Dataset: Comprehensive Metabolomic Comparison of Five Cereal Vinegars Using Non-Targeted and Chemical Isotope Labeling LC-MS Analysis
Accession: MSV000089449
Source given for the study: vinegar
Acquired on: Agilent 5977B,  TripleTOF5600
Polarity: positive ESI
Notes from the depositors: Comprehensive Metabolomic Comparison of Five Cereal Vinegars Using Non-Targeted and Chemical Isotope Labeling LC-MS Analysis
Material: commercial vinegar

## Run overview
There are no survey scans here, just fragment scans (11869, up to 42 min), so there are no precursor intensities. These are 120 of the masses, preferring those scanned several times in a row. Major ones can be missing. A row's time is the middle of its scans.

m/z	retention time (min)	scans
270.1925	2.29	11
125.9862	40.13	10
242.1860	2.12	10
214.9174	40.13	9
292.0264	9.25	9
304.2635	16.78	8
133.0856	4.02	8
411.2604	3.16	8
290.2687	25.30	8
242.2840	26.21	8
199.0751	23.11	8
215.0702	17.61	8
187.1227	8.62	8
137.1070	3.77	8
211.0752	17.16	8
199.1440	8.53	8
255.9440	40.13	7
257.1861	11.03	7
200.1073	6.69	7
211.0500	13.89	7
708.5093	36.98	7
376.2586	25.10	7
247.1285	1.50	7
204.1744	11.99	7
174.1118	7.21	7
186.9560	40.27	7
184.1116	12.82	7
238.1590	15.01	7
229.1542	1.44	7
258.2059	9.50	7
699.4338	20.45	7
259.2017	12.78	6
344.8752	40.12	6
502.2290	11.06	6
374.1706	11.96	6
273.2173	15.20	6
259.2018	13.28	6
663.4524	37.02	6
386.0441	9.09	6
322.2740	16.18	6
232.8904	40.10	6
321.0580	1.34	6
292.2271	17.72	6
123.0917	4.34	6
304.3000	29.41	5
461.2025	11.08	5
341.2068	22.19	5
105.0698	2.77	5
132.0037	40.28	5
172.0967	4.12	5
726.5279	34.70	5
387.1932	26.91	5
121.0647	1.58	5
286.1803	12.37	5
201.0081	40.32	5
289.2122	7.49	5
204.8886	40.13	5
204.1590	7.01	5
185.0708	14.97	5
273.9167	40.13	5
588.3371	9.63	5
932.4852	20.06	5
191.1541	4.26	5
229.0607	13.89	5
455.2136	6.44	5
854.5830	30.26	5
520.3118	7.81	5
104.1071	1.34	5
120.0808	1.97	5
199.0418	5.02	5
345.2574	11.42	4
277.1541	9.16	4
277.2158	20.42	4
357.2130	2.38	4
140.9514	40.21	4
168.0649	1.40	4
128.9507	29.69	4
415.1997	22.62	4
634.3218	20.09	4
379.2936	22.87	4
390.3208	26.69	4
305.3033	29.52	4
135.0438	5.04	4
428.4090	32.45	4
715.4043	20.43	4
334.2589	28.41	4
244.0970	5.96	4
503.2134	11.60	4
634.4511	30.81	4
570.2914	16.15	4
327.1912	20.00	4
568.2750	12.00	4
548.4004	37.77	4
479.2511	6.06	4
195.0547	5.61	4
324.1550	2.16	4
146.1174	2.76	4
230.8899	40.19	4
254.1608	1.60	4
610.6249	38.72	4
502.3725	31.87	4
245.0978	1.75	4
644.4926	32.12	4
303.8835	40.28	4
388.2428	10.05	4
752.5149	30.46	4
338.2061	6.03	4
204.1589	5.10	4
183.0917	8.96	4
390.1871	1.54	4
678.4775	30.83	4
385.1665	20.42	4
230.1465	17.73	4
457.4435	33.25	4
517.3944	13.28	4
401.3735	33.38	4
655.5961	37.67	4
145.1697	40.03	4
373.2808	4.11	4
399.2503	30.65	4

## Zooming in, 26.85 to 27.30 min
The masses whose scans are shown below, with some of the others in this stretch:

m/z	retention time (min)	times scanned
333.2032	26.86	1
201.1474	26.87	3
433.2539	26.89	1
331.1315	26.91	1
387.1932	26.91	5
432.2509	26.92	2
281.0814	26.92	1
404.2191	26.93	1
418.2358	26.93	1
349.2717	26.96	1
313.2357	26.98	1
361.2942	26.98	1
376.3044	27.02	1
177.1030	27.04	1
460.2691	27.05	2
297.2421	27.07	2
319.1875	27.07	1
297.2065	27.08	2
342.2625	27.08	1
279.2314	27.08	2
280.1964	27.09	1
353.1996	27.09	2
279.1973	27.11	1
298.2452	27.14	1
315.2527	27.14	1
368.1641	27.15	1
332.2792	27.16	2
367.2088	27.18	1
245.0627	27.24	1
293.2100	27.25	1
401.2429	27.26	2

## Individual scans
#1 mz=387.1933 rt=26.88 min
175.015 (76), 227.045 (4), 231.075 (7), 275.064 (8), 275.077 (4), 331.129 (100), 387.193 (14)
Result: Ion formula probably C21H27N2O5+. Confidence 0.75.
Fragment ions: 387.193 = C21H27N2O5+ precursor | 331.129 = C17H19N2O5+ (C4H8 lost) | 231.075 = C12H11N2O3+ (C9H16O2 lost) | 227.045 = C12H7N2O3+ (C9H20O2 lost)

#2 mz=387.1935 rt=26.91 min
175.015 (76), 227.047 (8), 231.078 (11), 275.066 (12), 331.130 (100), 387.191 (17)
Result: Ion formula probably C21H27N2O5+. Confidence 0.75.
Fragment ions: 387.191 = C21H27N2O5+ precursor | 331.130 = C17H19N2O5+ (C4H8 lost) | 275.066 = C13H11N2O5+ (C8H16 lost) | 231.078 = C12H11N2O3+ (C9H16O2 lost) | 227.047 = C12H7N2O3+ (C9H20O2 lost)

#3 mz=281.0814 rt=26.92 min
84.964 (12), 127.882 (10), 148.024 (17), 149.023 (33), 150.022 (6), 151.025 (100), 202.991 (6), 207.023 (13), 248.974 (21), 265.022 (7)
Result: No confident formula. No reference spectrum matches.

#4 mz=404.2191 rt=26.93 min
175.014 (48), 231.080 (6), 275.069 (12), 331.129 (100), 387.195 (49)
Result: Reads as metal adduct ion. Confidence 0.57.

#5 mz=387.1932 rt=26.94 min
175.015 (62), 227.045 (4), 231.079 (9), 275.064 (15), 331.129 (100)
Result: Ion formula probably C21H27N2O5+. Confidence 0.75.
Fragment ions: 331.129 = C17H19N2O5+ (C4H8 lost) | 227.045 = C12H7N2O3+ (C9H20O2 lost)

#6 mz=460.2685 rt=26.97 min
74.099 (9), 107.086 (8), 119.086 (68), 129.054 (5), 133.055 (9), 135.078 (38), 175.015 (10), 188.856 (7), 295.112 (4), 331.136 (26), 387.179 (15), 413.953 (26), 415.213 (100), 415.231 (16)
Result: Mass differences fit C2H7N to 415.213. By mass alone: 119.086 C9H11+, 107.086 C8H11+. No confident formula. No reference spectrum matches.

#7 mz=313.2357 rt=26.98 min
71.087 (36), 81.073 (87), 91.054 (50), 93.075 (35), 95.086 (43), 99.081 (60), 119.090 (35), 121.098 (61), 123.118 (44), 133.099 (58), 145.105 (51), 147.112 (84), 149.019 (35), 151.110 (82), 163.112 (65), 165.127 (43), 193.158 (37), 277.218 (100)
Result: By mass alone: 95.086 C7H11+, 91.054 C7H7+, 71.087 C5H11+. Often a marker: 91.054 (benzyl or tropylium); isomers are possible. No confident formula. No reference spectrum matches.

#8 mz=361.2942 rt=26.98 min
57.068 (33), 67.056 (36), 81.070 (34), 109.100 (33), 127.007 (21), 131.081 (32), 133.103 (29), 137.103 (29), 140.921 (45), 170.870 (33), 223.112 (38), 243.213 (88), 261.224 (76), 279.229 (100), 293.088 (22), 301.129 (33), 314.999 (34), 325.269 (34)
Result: Ion formula probably C20H41O5+.

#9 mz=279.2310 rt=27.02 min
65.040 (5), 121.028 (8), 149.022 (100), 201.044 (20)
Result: Ion formula probably C18H31O2+. The call may need more than this one scan. Some main peaks are unassigned, so the spectrum may be mixed.

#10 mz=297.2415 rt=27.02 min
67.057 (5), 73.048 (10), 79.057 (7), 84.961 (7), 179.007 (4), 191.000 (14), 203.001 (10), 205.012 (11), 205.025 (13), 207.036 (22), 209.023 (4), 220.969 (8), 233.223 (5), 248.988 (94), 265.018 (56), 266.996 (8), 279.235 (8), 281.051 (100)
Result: Reads as siloxane background ion. Confidence 0.95.

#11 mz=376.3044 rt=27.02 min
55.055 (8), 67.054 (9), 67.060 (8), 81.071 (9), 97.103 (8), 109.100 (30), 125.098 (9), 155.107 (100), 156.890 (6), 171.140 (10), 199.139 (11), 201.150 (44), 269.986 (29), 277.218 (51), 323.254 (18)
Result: Ion formula probably C20H42NO5+. Confidence 0.85.
Fragment ions: 277.218 = C18H29O2+ | 201.150 = C11H21O3+ (C9H21NO2 lost) | 155.107 = C9H15O2+ | 109.100 = C8H13+ | 81.071 = C6H9+ | 67.054 = C5H7+ | 55.055 = C4H7+

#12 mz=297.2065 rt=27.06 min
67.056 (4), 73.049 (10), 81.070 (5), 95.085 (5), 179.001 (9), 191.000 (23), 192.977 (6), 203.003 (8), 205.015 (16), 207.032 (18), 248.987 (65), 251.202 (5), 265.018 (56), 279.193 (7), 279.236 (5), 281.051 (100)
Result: Reads as siloxane background ion. Confidence 0.95.

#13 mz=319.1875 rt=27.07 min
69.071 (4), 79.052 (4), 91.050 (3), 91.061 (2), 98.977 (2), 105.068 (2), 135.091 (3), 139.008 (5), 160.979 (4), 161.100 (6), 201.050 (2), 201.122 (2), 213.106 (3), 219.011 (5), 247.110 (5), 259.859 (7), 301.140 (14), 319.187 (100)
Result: By mass alone: 69.071 C5H9+. No confident formula. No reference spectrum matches.

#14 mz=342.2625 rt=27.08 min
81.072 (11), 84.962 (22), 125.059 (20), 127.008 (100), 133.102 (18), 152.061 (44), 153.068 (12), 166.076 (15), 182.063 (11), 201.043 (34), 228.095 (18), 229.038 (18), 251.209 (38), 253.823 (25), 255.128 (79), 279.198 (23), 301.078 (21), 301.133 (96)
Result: By mass alone: 133.102 C10H13+. No confident formula. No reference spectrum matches.

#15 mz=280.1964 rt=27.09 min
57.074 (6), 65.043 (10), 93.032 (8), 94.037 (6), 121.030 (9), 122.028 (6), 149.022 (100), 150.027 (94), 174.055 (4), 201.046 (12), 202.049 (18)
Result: Ion formula probably C17H27O3+. The selected precursor is its M+1 isotope peak.

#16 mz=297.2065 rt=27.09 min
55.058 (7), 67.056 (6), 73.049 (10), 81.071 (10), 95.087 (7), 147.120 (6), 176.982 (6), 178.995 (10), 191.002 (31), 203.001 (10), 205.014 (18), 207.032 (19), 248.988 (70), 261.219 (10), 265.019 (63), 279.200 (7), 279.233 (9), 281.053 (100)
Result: Reads as siloxane background ion. This scan alone may not settle the call. Confidence 0.93.

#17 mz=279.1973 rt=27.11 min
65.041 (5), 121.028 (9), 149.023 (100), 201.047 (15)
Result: Ion C17H27O3+, likely [M+H]+ of C17H26O3; structure open.

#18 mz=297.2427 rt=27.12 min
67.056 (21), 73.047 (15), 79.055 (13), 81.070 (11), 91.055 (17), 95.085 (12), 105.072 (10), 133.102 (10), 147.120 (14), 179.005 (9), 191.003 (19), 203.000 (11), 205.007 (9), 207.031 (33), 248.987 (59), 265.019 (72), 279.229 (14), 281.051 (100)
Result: Ion formula probably C18H33O3+. Some main peaks are unassigned, so the spectrum may be mixed.

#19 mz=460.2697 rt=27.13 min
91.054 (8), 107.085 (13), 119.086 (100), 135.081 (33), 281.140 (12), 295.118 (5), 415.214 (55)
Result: Mass differences fit C2H7N to 415.214. By mass alone: 135.081 C9H11O+, 119.086 C9H11+, 91.054 C7H7+. No confident formula. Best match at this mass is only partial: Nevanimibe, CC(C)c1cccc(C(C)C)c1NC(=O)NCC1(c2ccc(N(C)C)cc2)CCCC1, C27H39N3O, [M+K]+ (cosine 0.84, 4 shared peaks).

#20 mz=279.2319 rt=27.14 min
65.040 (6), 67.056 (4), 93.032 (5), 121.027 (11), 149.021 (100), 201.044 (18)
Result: Ion formula probably C18H31O2+. Another ion of the same compound would help confirm this. Some main peaks are unassigned, so the spectrum may be mixed.

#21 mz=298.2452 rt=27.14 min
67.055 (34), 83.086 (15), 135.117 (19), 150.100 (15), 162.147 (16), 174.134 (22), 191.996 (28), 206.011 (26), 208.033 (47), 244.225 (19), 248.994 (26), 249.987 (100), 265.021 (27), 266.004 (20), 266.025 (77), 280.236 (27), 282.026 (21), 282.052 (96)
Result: Ion formula probably C18H33O3+. The selected precursor is its M+1 isotope peak.

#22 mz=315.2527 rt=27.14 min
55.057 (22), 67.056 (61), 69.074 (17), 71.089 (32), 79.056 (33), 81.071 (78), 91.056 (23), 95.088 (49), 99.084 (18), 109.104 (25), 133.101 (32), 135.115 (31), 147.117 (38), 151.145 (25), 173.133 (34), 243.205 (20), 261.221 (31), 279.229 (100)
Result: Ion formula probably C18H35O4+. Another ion of the same compound would help confirm this.

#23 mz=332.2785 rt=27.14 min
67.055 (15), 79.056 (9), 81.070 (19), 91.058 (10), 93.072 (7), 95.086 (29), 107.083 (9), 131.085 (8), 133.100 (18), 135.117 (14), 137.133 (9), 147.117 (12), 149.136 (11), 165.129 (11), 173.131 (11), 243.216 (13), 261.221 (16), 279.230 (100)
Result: Ion formula probably C18H38NO4+. This scan alone may not settle the call.

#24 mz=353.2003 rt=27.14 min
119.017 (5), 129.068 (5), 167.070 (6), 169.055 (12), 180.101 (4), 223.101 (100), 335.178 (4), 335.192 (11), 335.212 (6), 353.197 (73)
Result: Mass differences fit H2O to 335.192. Candidate ion formulas, none certain: C17H29N4O2S+ 0.10. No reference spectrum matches.

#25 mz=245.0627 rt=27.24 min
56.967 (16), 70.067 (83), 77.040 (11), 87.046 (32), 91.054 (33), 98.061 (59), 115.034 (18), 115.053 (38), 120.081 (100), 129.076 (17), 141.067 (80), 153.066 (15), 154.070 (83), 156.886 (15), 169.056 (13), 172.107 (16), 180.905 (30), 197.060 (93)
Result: Mass differences fit CH4S to 197.060. By mass alone: 91.054 C7H7+, 77.040 C6H5+. Often a marker: 91.054 (benzyl or tropylium); isomers are possible. No confident formula. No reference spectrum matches.

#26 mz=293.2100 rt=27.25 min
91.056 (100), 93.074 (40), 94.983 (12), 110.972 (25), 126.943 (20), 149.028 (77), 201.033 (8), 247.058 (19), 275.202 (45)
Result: Ion formula probably C18H29O3+. The call may need more than this one scan.

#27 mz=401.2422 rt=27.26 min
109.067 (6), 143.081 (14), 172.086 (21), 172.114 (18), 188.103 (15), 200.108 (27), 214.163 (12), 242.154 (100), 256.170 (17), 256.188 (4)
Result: Ion formula probably C23H33N2O4+. Confidence 0.54.
Fragment ions: 256.170 = C17H22NO+ (C6H11NO3 lost) | 242.154 = C16H20NO+ (C7H13NO3 lost) | 200.108 = C13H14NO+ | 143.081 = C6H11N2O2+

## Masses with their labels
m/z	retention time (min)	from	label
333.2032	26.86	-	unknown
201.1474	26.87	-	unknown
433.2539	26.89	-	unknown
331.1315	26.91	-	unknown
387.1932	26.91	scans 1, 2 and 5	tentatively C21H27N2O5+
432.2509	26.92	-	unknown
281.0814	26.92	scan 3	unknown
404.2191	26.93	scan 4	probably a metal adduct ion
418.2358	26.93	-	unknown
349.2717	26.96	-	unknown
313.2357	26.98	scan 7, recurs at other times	unknown (perhaps background, or a peak's tail)
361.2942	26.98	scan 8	tentatively C20H41O5+
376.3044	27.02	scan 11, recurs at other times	tentatively C20H42NO5+ (perhaps background, or a peak's tail)
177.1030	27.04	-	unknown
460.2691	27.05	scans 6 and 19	unknown
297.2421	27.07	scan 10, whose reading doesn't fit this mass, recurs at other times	unknown (perhaps background, or a peak's tail)
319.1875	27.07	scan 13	unknown
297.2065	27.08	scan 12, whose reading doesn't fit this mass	unknown
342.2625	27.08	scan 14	unknown
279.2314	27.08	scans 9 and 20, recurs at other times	tentatively C18H31O2+ (the spectrum may be mixed) (perhaps background, or a peak's tail)
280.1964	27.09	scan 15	perhaps an isotope peak of C17H27O3+
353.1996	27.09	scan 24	unknown
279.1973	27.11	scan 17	probably C17H26O3 [M+H]+
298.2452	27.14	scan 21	perhaps an isotope peak of C18H33O3+
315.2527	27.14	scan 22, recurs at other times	tentatively C18H35O4+ (perhaps background, or a peak's tail)
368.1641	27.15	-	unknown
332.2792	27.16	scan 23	tentatively C18H38NO4+
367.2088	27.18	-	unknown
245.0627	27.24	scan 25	unknown
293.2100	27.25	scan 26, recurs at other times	tentatively C18H29O3+ (perhaps background, or a peak's tail)
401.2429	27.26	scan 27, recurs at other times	tentatively C23H33N2O4+ (perhaps background, or a peak's tail)